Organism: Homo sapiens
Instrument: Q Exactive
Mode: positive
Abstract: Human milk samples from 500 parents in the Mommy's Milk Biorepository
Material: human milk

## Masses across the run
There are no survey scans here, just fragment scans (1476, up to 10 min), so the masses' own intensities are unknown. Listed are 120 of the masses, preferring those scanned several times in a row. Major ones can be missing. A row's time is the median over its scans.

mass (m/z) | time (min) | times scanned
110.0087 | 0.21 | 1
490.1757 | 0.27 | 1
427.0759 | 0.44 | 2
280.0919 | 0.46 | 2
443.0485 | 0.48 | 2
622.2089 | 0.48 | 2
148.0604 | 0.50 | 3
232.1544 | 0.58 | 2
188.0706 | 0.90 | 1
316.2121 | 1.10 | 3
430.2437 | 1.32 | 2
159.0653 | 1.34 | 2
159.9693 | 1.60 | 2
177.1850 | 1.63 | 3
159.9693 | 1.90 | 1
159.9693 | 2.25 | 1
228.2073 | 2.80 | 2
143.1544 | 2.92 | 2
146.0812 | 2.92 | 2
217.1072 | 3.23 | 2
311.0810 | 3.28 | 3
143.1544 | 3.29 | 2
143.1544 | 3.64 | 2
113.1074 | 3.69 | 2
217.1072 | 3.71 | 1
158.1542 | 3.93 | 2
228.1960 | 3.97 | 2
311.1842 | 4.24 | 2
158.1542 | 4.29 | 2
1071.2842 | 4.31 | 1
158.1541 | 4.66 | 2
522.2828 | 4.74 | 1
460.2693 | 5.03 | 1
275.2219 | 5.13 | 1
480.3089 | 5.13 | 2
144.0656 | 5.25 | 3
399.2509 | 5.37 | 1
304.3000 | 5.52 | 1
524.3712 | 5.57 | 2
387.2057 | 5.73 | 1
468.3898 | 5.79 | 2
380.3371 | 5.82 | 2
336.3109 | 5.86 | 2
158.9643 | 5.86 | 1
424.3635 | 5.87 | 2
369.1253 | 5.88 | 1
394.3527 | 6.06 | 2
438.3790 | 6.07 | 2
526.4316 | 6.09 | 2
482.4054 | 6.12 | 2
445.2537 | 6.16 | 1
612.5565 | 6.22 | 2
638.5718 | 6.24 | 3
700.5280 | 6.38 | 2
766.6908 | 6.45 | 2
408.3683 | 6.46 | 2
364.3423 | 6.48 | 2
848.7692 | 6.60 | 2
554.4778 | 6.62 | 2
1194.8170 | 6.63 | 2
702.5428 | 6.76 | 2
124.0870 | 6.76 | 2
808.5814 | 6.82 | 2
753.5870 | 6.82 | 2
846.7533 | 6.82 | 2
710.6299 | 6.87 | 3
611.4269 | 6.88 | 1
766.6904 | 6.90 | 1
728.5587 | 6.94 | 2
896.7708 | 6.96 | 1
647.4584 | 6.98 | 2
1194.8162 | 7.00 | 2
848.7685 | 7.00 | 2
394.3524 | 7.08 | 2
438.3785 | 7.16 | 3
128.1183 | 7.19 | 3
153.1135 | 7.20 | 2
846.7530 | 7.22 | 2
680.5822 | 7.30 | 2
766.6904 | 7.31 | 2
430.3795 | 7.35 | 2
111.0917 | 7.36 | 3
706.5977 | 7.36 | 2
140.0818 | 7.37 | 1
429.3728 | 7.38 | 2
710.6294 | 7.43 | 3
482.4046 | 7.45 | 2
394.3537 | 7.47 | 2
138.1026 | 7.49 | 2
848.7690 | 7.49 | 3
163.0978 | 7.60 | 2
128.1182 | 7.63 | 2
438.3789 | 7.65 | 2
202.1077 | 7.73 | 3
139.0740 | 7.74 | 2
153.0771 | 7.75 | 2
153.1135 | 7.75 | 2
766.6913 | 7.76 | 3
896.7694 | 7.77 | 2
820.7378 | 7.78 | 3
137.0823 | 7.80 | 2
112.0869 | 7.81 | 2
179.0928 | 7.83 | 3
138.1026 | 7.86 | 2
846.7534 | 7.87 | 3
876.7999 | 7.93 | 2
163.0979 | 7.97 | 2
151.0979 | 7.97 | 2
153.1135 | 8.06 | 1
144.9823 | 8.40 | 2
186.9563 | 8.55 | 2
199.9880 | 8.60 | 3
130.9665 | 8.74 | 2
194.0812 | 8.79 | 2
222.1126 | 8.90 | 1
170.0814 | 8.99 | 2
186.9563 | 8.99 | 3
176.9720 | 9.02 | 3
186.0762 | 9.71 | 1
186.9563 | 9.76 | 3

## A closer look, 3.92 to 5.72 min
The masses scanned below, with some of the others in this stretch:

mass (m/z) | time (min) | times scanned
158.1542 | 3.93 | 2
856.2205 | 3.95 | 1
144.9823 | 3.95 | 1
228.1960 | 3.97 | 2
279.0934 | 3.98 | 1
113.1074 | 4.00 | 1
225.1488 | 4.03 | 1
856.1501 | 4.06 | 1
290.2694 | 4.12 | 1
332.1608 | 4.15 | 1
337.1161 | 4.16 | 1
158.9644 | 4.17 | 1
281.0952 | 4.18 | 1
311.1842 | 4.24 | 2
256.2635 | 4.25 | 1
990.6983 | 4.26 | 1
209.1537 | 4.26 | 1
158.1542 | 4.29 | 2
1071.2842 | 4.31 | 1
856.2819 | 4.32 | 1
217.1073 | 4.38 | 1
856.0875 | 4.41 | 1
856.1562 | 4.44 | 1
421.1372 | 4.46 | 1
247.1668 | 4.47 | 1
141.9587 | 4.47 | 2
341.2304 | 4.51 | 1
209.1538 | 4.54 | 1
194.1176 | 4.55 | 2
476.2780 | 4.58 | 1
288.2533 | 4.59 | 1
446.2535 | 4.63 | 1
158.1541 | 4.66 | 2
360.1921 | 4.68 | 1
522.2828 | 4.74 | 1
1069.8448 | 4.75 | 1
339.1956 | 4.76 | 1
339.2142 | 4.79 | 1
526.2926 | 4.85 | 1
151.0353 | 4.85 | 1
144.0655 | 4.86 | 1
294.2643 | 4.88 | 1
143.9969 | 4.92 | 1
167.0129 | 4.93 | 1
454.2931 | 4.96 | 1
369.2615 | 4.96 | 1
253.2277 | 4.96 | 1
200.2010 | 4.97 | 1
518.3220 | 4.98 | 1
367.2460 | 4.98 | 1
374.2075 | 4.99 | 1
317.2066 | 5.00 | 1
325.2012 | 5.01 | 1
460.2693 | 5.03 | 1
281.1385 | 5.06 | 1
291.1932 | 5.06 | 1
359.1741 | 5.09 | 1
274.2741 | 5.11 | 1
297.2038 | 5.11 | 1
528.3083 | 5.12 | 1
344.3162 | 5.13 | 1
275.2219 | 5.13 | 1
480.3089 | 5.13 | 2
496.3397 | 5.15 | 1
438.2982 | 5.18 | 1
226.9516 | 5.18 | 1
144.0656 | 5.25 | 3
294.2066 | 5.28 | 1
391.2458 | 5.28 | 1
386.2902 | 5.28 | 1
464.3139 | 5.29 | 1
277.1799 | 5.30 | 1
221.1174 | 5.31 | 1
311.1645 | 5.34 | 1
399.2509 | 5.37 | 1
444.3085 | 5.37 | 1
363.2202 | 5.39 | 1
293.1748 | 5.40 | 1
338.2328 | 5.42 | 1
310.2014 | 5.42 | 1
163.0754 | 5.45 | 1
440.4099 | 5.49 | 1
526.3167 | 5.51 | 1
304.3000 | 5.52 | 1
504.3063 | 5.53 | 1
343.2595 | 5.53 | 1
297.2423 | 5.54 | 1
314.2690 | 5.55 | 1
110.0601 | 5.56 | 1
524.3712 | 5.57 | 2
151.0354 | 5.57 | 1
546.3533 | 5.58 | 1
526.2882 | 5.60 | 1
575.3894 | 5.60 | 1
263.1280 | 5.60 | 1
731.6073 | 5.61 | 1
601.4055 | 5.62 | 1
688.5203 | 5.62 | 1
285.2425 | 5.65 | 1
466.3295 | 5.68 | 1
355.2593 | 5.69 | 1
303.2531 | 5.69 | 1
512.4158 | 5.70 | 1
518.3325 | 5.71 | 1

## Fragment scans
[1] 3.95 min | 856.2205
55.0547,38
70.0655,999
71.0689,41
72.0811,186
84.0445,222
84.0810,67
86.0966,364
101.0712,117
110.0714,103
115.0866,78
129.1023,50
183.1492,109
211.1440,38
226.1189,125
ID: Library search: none. No formula scored well. Small ions: 129.1023 C6H13N2O+, 115.0866 C5H11N2O+, 110.0714 C5H8N3+, 101.0712 C4H9N2O+, 86.0966 C5H12N+, 84.0810 C5H10N+, 84.0445 C4H6NO+, 72.0811 C4H10N+, 70.0655 C4H8N+. Possible markers: 86.0966 (leucine or isoleucine immonium), 84.0445 (glutamate or glutamine fragment), 70.0655 (proline immonium).

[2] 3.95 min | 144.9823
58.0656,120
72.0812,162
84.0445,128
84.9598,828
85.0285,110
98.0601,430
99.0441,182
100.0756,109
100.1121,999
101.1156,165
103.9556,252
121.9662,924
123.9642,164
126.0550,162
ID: Reads as inorganic or metal-containing ion. This scan alone may not settle the call. (p = 0.78)

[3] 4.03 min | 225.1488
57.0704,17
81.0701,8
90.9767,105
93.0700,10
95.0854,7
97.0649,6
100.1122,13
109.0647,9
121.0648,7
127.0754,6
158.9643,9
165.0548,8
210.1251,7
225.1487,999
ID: Ion C13H21O3+, likely [M+H]+ of C13H20O3; structure open.

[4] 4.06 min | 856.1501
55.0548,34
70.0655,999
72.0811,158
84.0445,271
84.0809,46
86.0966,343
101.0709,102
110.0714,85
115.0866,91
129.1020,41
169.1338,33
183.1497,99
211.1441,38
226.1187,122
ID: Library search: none. No formula scored well. Small ions: 115.0866 C5H11N2O+, 110.0714 C5H8N3+, 101.0709 C4H9N2O+, 86.0966 C5H12N+, 84.0445 C4H6NO+, 72.0811 C4H10N+, 70.0655 C4H8N+. Possible markers: 86.0966 (leucine or isoleucine immonium), 84.0445 (glutamate or glutamine fragment), 70.0655 (proline immonium).

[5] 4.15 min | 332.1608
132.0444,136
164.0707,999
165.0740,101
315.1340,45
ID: Likely COC(=O)Nc1ccc(Cc2ccc(NC(=O)OC)cc2)cc1 (C17H18N2O4, [M+NH4]+). (p = 0.80). Class: Benzene and substituted derivatives.
Possible structures for C17H18N2O4 [M+NH4]+ (probability): COC(=O)Nc1ccc(Cc2ccc(NC(=O)OC)cc2)cc1, p=0.80 | other, p=0.20
Fragment ions: 315.1340 C17H19N2O4+ (loss of NH3) | 164.0707 C9H10NO2+ (piece *Cc1ccc(NC(=O)OC)cc1) | 132.0444 C8H6NO+

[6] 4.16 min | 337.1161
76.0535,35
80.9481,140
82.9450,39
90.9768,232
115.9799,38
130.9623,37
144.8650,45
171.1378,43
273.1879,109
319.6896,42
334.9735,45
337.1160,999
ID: Comes out with scan 5, and together they fit one molecule, C17H18N2O4, as [M+NH4]+ there and [M+Na]+ here. So this ion is probably C17H18N2NaO4+.

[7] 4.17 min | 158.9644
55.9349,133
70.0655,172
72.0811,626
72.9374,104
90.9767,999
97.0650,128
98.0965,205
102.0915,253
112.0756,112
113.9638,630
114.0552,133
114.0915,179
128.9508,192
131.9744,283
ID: Reads as salt cluster ion. This scan alone may not settle the call. (p = 0.78)

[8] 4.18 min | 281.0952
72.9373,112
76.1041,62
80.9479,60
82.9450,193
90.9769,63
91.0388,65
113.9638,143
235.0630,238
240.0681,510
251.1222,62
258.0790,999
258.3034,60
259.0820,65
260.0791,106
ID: Probably not a sample metabolite as such: iron adduct ion, FeC12H21N2O2+. (p = 0.65)

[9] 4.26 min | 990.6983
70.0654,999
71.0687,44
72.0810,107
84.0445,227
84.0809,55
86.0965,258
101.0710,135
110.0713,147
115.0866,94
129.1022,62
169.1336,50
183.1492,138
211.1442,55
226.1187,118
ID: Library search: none. No formula scored well. Small ions: 169.1336 C9H17N2O+, 129.1022 C6H13N2O+, 115.0866 C5H11N2O+, 110.0713 C5H8N3+, 101.0710 C4H9N2O+, 86.0965 C5H12N+, 84.0809 C5H10N+, 84.0445 C4H6NO+, 72.0810 C4H10N+, 70.0654 C4H8N+. Possible markers: 86.0965 (leucine or isoleucine immonium), 84.0445 (glutamate or glutamine fragment), 70.0654 (proline immonium).

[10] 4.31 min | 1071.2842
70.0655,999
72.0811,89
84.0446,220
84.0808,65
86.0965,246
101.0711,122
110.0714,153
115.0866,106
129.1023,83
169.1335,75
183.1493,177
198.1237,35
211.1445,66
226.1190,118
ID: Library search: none. No formula scored well. Small ions: 169.1335 C9H17N2O+, 129.1023 C6H13N2O+, 115.0866 C5H11N2O+, 110.0714 C5H8N3+, 101.0711 C4H9N2O+, 86.0965 C5H12N+, 84.0808 C5H10N+, 84.0446 C4H6NO+, 72.0811 C4H10N+, 70.0655 C4H8N+. Possible markers: 110.0714 (histidine immonium), 86.0965 (leucine or isoleucine immonium), 84.0446 (glutamate or glutamine fragment).

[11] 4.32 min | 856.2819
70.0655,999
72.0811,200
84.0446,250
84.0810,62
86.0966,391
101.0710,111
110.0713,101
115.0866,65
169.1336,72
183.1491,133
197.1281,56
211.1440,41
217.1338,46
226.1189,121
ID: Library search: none. No formula scored well. Small ions: 169.1336 C9H17N2O+, 115.0866 C5H11N2O+, 110.0713 C5H8N3+, 101.0710 C4H9N2O+, 86.0966 C5H12N+, 84.0810 C5H10N+, 84.0446 C4H6NO+, 72.0811 C4H10N+, 70.0655 C4H8N+. Possible markers: 86.0966 (leucine or isoleucine immonium), 84.0446 (glutamate or glutamine fragment), 70.0655 (proline immonium).

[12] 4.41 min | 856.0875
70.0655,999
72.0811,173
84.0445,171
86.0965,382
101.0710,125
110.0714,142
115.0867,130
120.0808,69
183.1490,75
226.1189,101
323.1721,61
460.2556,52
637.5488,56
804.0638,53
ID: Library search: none. No formula scored well. Small ions: 120.0808 C8H10N+, 115.0867 C5H11N2O+, 110.0714 C5H8N3+, 101.0710 C4H9N2O+, 86.0965 C5H12N+, 84.0445 C4H6NO+, 72.0811 C4H10N+, 70.0655 C4H8N+. Possible markers: 86.0965 (leucine or isoleucine immonium), 84.0445 (glutamate or glutamine fragment), 70.0655 (proline immonium).

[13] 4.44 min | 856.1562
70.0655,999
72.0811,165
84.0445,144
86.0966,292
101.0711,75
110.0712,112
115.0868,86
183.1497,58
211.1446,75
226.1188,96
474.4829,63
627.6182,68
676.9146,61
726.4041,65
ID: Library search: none. No formula scored well. Small ions: 115.0868 C5H11N2O+, 110.0712 C5H8N3+, 101.0711 C4H9N2O+, 86.0966 C5H12N+, 84.0445 C4H6NO+, 72.0811 C4H10N+, 70.0655 C4H8N+. Possible markers: 86.0966 (leucine or isoleucine immonium), 70.0655 (proline immonium).

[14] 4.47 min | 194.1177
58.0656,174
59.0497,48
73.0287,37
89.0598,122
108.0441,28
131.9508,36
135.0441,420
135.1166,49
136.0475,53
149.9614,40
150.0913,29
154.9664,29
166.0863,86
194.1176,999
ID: Tentative composition C11H16NO2+. (p = 0.66).
Possible structures for C11H16NO2 [M]+ (probability): (3-carboxyphenyl)methyl-trimethylazanium, C[N+](C)(C)Cc1cccc(C(=O)O)c1, p=0.42 | (4-carboxyphenyl)methyl-trimethylazanium, C[N+](C)(C)Cc1ccc(C(=O)O)cc1, p=0.05 | other, p=0.53
Fragment ions: 194.1176 C11H16NO2+ precursor | 166.0863 C9H12NO2+ (loss of C2H4) | 150.0913 C9H12NO+ (loss of C2H4O) | 135.1166 C10H15+ (loss of CHNO2) | 135.0441 C8H7O2+ (loss of C3H9N) | 108.0441 C6H6NO+ (loss of C5H10O) | 73.0287 C3H5O2+ | 59.0497 C3H7O+ | 58.0656 C3H8N+

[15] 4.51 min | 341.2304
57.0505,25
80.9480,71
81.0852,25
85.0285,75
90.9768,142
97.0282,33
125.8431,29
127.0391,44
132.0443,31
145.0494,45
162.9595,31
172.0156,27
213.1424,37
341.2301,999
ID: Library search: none. No formula scored well. Small ions: 145.0494 C6H9O4+, 127.0391 C6H7O3+, 97.0282 C5H5O2+, 85.0285 C4H5O2+.

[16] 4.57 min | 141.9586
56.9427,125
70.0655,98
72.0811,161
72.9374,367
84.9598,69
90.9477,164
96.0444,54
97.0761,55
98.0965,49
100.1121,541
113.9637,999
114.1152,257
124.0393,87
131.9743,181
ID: Reads as inorganic or metal-containing ion. (p = 0.80)

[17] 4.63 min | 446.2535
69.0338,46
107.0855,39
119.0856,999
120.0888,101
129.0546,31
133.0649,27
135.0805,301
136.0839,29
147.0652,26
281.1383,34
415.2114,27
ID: Ion C25H36NO6+, likely [M+NH4]+ of C25H32O6; structure open. (p = 0.89).
Possible structures for C25H32O6 [M+NH4]+ (probability): Cc1ccc(C2OC(C(O)CO)C3OC(c4ccc(C)c(C)c4)OC(C)C3O2)cc1C, p=0.13 | Cc1ccc(C2OC3COC(c4ccc(C(C)C)cc4)OC3C(C(O)CO)O2)cc1C, p=0.09 | Cc1ccc(C2OCC3OC(c4ccc(C(C)C)cc4)OC(C(O)CO)C3O2)cc1C, p=0.05 | other, p=0.73
Fragment ions: 135.0805 C9H11O+ | 119.0856 C9H11+ | 69.0338 C4H5O+

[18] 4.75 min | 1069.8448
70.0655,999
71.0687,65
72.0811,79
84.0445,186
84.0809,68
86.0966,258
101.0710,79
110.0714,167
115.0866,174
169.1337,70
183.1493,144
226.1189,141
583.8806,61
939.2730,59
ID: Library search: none. No formula scored well. Small ions: 169.1337 C9H17N2O+, 115.0866 C5H11N2O+, 110.0714 C5H8N3+, 101.0710 C4H9N2O+, 86.0966 C5H12N+, 84.0809 C5H10N+, 84.0445 C4H6NO+, 72.0811 C4H10N+, 70.0655 C4H8N+. Possible markers: 110.0714 (histidine immonium), 86.0966 (leucine or isoleucine immonium), 84.0445 (glutamate or glutamine fragment).

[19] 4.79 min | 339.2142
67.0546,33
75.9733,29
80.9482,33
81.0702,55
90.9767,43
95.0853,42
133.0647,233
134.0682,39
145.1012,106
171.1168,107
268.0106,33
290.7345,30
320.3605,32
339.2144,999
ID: Tentative composition C17H32NaO5+.
Fragment ions: 339.2144 C17H32NaO5+ precursor | 171.1168 C13H15+ | 145.1012 C11H13+ | 133.0647 C9H9O+ | 95.0853 C7H11+ | 81.0702 C6H9+ | 67.0546 C5H7+

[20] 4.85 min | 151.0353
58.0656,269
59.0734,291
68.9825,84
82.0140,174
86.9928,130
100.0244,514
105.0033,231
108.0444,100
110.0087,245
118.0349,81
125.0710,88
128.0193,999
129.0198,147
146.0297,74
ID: Probably not a sample metabolite as such: magnesium adduct ion, MgC5H7N2O2+. This scan alone may not settle the call. (p = 0.77)

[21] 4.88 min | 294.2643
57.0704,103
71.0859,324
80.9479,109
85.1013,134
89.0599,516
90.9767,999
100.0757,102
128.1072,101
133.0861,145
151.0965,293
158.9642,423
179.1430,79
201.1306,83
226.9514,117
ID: Ion C15H36NO4+, likely [M+NH4]+ of C15H32O4; structure open. (p = 0.89). Class: Organooxygen compounds.
Possible structures for C15H32O4 [M+NH4]+ (probability): 2-[2-(2-nonoxyethoxy)ethoxy]ethanol, CCCCCCCCCOCCOCCOCCO, p=0.44 | 2-[2-[2-(7-methyloctoxy)ethoxy]ethoxy]ethanol, CC(C)CCCCCCOCCOCCOCCO, p=0.03 | 2-[2-[2-(6-methyloctoxy)ethoxy]ethoxy]ethanol, CCC(C)CCCCCOCCOCCOCCO, p=0.03 | 2-[2-[2-(2-methyloctoxy)ethoxy]ethoxy]ethanol, CCCCCCC(C)COCCOCCOCCO, p=0.03 | other, p=0.47
Fragment ions: 151.0965 C6H15O4+ | 85.1013 C6H13+ | 71.0859 C5H11+ | 57.0704 C4H9+

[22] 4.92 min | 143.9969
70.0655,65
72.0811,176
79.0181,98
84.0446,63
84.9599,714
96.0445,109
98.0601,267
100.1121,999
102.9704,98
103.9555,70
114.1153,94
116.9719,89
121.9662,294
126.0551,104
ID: Reads as inorganic or metal-containing ion. This scan alone may not settle the call. (p = 0.78)

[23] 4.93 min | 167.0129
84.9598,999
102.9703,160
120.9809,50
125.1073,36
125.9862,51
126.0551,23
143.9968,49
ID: Reads as inorganic or metal-containing ion. (p = 0.80)

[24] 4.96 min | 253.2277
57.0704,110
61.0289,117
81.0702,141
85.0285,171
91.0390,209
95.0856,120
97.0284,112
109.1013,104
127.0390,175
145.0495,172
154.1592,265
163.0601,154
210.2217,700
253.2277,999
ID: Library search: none. Candidate ion formulas, none certain: C15H29N2O+, score 0.18. Losses from the precursor: HNCO to 210.2217. Small ions: 154.1592 C10H20N+, 109.1013 C8H13+, 95.0856 C7H11+, 81.0702 C6H9+, 57.0704 C4H9+.

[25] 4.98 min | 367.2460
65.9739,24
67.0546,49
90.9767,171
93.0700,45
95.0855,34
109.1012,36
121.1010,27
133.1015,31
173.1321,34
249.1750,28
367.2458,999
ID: Ion C19H36NaO5+, likely [M+Na]+ of C19H36O5; structure open. This ion alone may not settle the call. (p = 0.82).
Fragment ions: 367.2458 C19H36NaO5+ precursor | 173.1321 C13H17+ | 133.1015 C10H13+ | 121.1010 C9H13+ | 109.1012 C8H13+ | 95.0855 C7H11+ | 93.0700 C7H9+ | 67.0546 C5H7+

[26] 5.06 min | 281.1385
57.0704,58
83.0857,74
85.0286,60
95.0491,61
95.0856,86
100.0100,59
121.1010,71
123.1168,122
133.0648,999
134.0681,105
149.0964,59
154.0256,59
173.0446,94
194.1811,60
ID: Ion C15H21O5+, likely [M+H]+ of C15H20O5; structure open. (p = 0.81).
Fragment ions: 173.0446 C7H9O5+ | 149.0964 C10H13O+ | 133.0648 C9H9O+ | 123.1168 C9H15+ | 121.1010 C9H13+ | 95.0856 C7H11+ | 95.0491 C6H7O+ | 85.0286 C4H5O2+ | 83.0857 C6H11+ | 57.0704 C4H9+

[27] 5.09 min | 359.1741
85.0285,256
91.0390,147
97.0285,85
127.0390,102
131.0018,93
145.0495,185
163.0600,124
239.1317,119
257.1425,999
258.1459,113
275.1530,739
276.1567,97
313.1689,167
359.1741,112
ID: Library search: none. No formula scored well. Losses from the precursor: CH2O2 to 313.1689. Small ions: 145.0495 C6H9O4+, 127.0390 C6H7O3+, 97.0285 C5H5O2+, 91.0390 C3H7O3+, 85.0285 C4H5O2+.

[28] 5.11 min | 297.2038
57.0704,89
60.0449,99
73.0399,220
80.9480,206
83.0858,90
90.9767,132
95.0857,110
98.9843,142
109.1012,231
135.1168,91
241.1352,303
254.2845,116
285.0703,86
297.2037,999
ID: Tentative composition C15H30NaO4+. This scan alone may not settle the call.

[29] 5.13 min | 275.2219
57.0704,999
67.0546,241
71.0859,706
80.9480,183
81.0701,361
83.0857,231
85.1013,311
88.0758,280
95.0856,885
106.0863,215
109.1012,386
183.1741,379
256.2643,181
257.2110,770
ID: Lipid MG 12:0 (C15H30O4, [M+H]+); chains and positions are not fixed. (p = 0.94).
Fragment ions: 257.2110 C15H29O3+ (loss of H2O) | 183.1741 C12H23O+ (loss of C3H8O3) | 109.1012 C8H13+ | 95.0856 C7H11+ | 85.1013 C6H13+ | 83.0857 C6H11+ | 81.0701 C6H9+ | 71.0859 C5H11+ | 67.0546 C5H7+ | 57.0704 C4H9+

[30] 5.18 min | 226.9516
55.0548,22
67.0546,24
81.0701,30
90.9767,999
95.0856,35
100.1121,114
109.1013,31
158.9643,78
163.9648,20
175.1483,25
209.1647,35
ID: Reads as salt cluster ion. (p = 0.97)

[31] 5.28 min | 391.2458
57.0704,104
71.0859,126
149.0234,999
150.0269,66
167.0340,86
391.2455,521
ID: Tentative composition C21H36NaO5+.
Fragment ions: 391.2455 C21H36NaO5+ precursor | 167.0340 C8H7O4+ | 149.0234 C8H5O3+ | 71.0859 C5H11+ | 57.0704 C4H9+

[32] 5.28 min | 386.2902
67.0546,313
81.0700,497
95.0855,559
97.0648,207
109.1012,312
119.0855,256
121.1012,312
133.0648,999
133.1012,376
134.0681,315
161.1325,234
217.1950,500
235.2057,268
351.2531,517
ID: Tentative composition C21H40NO5+.
Fragment ions: 351.2531 C21H35O4+ (loss of H2O + NH3) | 235.2057 C16H27O+ | 161.1325 C12H17+ | 133.1012 C10H13+ | 133.0648 C9H9O+ | 121.1012 C9H13+ | 119.0855 C9H11+ | 109.1012 C8H13+ | 97.0648 C6H9O+ | 95.0855 C7H11+ | 81.0700 C6H9+ | 67.0546 C5H7+

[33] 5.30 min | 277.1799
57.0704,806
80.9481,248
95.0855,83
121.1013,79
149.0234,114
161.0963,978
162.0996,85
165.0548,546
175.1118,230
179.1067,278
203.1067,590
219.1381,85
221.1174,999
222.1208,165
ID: Ion C17H25O3+, likely [M+H]+ of C17H24O3; structure open. (p = 0.87).
Fragment ions: 221.1174 C13H17O3+ (loss of C4H8) | 219.1381 C14H19O2+ (loss of C3H6O) | 203.1067 C13H15O2+ (loss of C4H10O) | 179.1067 C11H15O2+ (loss of C6H10O) | 175.1118 C12H15O+ | 165.0548 C9H9O3+ | 161.0963 C11H13O+ | 149.0234 C8H5O3+ | 121.1013 C9H13+ | 95.0855 C7H11+ | 57.0704 C4H9+

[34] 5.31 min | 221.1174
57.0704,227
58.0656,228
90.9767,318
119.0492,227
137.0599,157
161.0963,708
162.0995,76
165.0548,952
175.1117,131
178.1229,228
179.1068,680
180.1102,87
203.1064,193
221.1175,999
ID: Ion C13H17O3+, likely [M+H]+ of C13H16O3; structure open. (p = 0.80).
Fragment ions: 221.1175 C13H17O3+ precursor | 203.1064 C13H15O2+ (loss of H2O) | 179.1068 C11H15O2+ (loss of C2H2O) | 175.1117 C12H15O+ (loss of CH2O2) | 165.0548 C9H9O3+ (loss of C4H8) | 161.0963 C11H13O+ (loss of C2H4O2) | 137.0599 C8H9O2+ (loss of C5H8O) | 119.0492 C8H7O+ | 57.0704 C4H9+

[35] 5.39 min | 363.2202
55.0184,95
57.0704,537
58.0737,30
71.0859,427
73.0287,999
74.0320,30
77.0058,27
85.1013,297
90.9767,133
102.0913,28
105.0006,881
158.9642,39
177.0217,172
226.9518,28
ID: Tentative composition C18H35O5S+. (p = 0.80).
Possible structures for C18H34O5S [M+H]+ (probability): CCCCCCCCCCCCOC(=O)CCS(=O)CCC(=O)O (in silico), p=0.17 | other, p=0.83
Fragment ions: 177.0217 C6H9O4S+ | 105.0006 C3H5O2S+ | 85.1013 C6H13+ | 73.0287 C3H5O2+ | 71.0859 C5H11+ | 57.0704 C4H9+ | 55.0184 C3H3O+

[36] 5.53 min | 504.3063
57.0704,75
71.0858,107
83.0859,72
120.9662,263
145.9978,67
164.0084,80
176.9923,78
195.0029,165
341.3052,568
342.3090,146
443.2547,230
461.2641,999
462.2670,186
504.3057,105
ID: Tentative: LPE 18:0 (C23H48NO7P, [M+Na]+). The spectrum gives chain length, not branching or attachment site.
Fragment ions: 504.3057 C23H48NNaO7P+ precursor | 461.2641 C21H43NaO7P+ (loss of C2H5N) | 443.2547 C21H41NaO6P+ (loss of C2H7NO) | 341.3052 C21H41O3+ | 195.0029 C3H9NaO6P+ | 176.9923 C3H7NaO5P+ | 164.0084 C2H8NNaO4P+ | 145.9978 C2H6NNaO3P+

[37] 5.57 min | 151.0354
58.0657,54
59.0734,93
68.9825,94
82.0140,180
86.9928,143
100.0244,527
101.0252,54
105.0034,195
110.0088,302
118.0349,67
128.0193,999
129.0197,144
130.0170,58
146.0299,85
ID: Probably not a sample metabolite as such: magnesium adduct ion, MgC5H7N2O2+. (p = 0.79)

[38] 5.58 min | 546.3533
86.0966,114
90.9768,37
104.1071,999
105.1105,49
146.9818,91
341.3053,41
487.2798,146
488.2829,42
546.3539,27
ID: Ion C26H54NNaO7P+, likely [M+Na]+ of C26H54NO7P; structure open. (p = 0.97). Class: Glycerophospholipids.
Fragment ions: 546.3539 C26H54NNaO7P+ precursor | 487.2798 C23H45NaO7P+ (loss of C3H9N) | 341.3053 C21H41O3+ | 146.9818 C2H5NaO4P+ | 104.1071 C5H14NO+ | 86.0966 C5H12N+

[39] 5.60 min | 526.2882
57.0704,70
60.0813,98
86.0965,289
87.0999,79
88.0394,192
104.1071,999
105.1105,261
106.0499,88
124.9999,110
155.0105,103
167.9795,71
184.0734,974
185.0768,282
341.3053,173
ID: Appears at about the same time as scan 36, and together they fit one molecule, C23H48NO7P, as [M+Na]+ there and [M+2Na-H]+ here. Going by this scan only: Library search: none. No formula scored well. Small ions: 106.0499 C3H8NO3+, 104.1071 C5H14NO+, 88.0394 C3H6NO2+, 86.0965 C5H12N+, 60.0813 C3H10N+, 57.0704 C4H9+. Possible markers: 104.1071 (choline).

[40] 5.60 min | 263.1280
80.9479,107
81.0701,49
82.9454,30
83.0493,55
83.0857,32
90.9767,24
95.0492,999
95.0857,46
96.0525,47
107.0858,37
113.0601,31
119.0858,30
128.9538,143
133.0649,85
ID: Ion C15H19O4+, likely [M+H]+ of C15H18O4; structure open. (p = 0.89).
Fragment ions: 133.0649 C9H9O+ | 95.0857 C7H11+ | 95.0492 C6H7O+ | 83.0493 C5H7O+ | 81.0701 C6H9+

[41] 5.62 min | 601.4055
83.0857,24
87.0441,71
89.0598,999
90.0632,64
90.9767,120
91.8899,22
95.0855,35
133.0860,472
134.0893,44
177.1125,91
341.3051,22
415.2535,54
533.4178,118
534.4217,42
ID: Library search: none. Candidate ion formulas, none certain: C31H57N2O9+, score 0.33. Small ions: 133.0860 C6H13O3+, 89.0598 C4H9O2+, 87.0441 C4H7O2+. Possible markers: 133.0860 (polyethylene glycol unit), 89.0598 (polyethylene glycol unit).

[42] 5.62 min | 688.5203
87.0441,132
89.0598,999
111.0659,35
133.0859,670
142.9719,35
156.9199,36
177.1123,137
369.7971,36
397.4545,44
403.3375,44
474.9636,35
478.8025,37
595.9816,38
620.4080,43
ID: Ion C34H74NO12+, likely [M+NH4]+ of C34H70O12; structure open. (p = 0.78). Class: Organooxygen compounds. This scan alone may not settle the call.
Possible structures for C34H70O12 [M+NH4]+ (probability): CCCCCCCCCCCCOCCOCCOCCOCCOCCOCCOCCOCCOCCOCCOCCO, p=0.36 | other, p=0.64
Fragment ions: 177.1123 C8H17O4+ | 133.0859 C6H13O3+ | 89.0598 C4H9O2+ | 87.0441 C4H7O2+

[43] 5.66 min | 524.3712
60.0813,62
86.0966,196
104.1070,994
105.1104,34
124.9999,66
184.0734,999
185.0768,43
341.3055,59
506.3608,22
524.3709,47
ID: Appears at about the same time as scan 38, and the two masses fit one molecule, C26H54NO7P, as [M+Na]+ there and [M+H]+ here. LPC 18:0, C26H54NO7P, [M+H]+; lysophosphatidylcholine by its class-specific fragments.
Fragment ions: 524.3709 C26H55NO7P+ precursor | 341.3055 C21H41O3+ | 184.0734 C5H15NO4P+ | 124.9999 C2H6O4P+ | 104.1070 C5H14NO+ | 86.0966 C5H12N+ | 60.0813 C3H10N+

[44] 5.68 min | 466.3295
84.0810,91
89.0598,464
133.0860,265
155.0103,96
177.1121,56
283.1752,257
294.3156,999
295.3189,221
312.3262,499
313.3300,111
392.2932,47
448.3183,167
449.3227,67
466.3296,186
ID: A weak lead: LPE O-18:1, C23H48NO6P, [M+H]+. (p = 0.62).
Fragment ions: 466.3296 C23H49NO6P+ precursor | 448.3183 C23H47NO5P+ (loss of H2O) | 392.2932 C20H43NO4P+ (loss of C3H6O2) | 312.3262 C20H42NO+ | 294.3156 C20H40N+ | 155.0103 C3H8O5P+ | 84.0810 C5H10N+

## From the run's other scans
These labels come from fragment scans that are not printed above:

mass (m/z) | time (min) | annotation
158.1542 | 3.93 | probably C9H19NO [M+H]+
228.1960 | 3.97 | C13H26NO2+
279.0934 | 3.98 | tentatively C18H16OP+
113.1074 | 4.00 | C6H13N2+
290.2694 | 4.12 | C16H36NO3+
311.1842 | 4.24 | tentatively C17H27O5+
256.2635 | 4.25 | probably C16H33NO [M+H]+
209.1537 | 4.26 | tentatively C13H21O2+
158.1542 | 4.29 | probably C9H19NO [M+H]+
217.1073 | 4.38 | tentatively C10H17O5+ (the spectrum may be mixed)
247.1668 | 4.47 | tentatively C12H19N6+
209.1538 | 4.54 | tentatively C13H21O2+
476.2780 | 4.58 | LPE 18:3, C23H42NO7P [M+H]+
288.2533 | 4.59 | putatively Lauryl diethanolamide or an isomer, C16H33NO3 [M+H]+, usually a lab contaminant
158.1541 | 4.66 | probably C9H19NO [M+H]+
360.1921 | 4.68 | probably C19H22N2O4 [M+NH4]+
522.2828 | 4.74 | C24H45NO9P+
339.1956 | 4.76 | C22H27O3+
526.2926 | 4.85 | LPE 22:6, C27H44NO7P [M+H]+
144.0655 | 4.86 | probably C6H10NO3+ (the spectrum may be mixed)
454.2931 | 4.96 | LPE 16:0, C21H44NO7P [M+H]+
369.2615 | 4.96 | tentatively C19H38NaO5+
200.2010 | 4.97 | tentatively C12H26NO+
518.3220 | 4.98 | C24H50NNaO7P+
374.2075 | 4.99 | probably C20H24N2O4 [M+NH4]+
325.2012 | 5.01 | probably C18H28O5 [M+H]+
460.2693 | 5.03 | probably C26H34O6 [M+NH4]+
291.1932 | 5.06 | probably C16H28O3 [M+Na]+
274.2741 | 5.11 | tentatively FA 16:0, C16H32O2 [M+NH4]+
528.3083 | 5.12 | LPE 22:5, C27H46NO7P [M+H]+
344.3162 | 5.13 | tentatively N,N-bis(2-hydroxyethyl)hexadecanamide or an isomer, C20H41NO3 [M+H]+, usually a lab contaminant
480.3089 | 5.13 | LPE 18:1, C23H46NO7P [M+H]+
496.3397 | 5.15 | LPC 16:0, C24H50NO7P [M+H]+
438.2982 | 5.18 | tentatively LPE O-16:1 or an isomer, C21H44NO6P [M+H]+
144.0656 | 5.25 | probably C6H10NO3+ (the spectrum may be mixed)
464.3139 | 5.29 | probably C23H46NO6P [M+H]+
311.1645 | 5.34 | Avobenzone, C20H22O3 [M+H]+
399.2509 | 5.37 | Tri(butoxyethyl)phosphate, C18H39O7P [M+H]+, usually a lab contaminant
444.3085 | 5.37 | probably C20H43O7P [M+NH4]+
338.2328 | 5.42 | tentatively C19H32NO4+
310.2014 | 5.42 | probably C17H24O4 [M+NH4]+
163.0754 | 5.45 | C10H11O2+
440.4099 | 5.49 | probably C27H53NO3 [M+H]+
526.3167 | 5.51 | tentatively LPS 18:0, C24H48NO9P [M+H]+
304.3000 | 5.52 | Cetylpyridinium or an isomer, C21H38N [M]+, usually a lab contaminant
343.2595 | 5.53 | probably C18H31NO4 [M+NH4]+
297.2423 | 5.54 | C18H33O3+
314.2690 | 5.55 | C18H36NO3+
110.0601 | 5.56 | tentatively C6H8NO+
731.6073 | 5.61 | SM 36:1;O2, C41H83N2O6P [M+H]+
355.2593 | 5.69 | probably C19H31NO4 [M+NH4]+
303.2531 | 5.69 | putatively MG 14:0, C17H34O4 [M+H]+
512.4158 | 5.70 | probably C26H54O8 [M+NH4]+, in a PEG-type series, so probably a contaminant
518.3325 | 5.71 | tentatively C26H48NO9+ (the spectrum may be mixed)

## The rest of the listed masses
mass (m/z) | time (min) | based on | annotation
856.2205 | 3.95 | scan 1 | no label
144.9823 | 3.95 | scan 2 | probably an inorganic or metal-containing ion
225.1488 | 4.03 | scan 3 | probably C13H20O3 [M+H]+
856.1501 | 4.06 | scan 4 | no label
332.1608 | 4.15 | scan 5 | likely COC(=O)Nc1ccc(Cc2ccc(NC(=O)OC)cc2)cc1, C17H18N2O4 [M+NH4]+, usually a lab contaminant
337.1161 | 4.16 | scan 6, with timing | probably [M+Na]+ of the molecule that gives 332.1608 (likely COC(=O)Nc1ccc(Cc2ccc(NC(=O)OC)cc2)cc1), usually a lab contaminant
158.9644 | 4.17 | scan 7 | probably a salt cluster ion
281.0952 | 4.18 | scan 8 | probably an iron adduct ion
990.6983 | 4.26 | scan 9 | no label
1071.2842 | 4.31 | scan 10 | no label
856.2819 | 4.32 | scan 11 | no label
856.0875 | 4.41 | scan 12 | no label
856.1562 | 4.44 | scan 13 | no label
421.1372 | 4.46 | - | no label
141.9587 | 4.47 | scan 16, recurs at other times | probably an inorganic or metal-containing ion (perhaps background, or a peak's tail)
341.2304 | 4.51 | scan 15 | no label
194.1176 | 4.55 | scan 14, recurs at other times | tentatively C11H16NO2+ (perhaps background, or a peak's tail)
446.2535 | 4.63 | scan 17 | probably C25H32O6 [M+NH4]+
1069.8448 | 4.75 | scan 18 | no label
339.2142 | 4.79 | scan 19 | tentatively C17H32NaO5+
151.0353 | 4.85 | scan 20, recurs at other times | probably a magnesium adduct ion (perhaps background, or a peak's tail)
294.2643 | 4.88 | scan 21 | probably C15H32O4 [M+NH4]+
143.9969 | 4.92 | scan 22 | probably an inorganic or metal-containing ion
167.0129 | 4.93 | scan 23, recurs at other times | probably an inorganic or metal-containing ion (perhaps background, or a peak's tail)
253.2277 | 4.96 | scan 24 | no label
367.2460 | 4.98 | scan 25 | probably C19H36O5 [M+Na]+
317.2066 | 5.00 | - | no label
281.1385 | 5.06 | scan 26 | probably C15H20O5 [M+H]+
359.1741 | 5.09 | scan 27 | no label
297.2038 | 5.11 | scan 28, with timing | probably [M+Na]+ of the molecule that gives 275.2219 (MG 12:0)
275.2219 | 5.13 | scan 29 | MG 12:0, C15H30O4 [M+H]+
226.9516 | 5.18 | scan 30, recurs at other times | probably a salt cluster ion (perhaps background, or a peak's tail)
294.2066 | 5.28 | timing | probably [M+NH4]+ of the molecule that gives 277.1799 (C17H24O3)
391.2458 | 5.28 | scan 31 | tentatively C21H36NaO5+
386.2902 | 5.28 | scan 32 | tentatively C21H40NO5+
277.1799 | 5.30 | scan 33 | probably C17H24O3 [M+H]+
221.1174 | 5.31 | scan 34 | probably C13H16O3 [M+H]+
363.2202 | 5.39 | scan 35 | tentatively C18H35O5S+
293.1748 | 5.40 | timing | probably [M+H]+ of the molecule that gives 310.2014 (C17H24O4)
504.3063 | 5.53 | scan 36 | tentatively LPE 18:0 or an isomer, C23H48NO7P [M+Na]+
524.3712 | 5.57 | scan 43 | LPC 18:0, C26H54NO7P [M+H]+
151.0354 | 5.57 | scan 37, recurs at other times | probably a magnesium adduct ion (perhaps background, or a peak's tail)
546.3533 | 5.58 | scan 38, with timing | probably [M+Na]+ of the molecule that gives 524.3712 (LPC 18:0)
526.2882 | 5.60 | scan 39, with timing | probably [M+2Na-H]+ of the molecule that gives 504.3063 (tentatively LPE 18:0 or an isomer)
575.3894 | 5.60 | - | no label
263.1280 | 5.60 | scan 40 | probably C15H18O4 [M+H]+
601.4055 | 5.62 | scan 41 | no label
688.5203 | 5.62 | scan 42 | probably C34H70O12 [M+NH4]+
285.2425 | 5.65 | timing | probably [M+H-H2O]+ of the molecule that gives 303.2531 (putatively MG 14:0)
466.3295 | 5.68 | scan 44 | tentatively LPE O-18:1, C23H48NO6P [M+H]+

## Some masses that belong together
- At 4.15 min, 2 masses probably come from one molecule, likely COC(=O)Nc1ccc(Cc2ccc(NC(=O)OC)cc2)cc1 (C17H18N2O4), usually a lab contaminant: 332.1608 [M+NH4]+ and 337.1161 [M+Na]+.
- At 5.13 min, 2 masses probably come from one molecule, MG 12:0 (C15H30O4): 275.2219 [M+H]+ and 297.2038 [M+Na]+.
- At 5.30 min, 2 masses probably come from one molecule, C17H24O3: 277.1799 [M+H]+ and 294.2066 [M+NH4]+.
- At 5.42 min, 2 masses probably come from one molecule, C17H24O4: 310.2014 [M+NH4]+ and 293.1748 [M+H]+.
- At 5.53 min, 2 masses probably come from one molecule, tentatively LPE 18:0 or an isomer (C23H48NO7P): 504.3063 [M+Na]+ and 526.2882 [M+2Na-H]+.
- At 5.57 min, 2 masses probably come from one molecule, LPC 18:0 (C26H54NO7P): 524.3712 [M+H]+ and 546.3533 [M+Na]+.
- At 5.69 min, 2 masses probably come from one molecule, putatively MG 14:0 (C17H34O4): 303.2531 [M+H]+ and 285.2425 [M+H-H2O]+.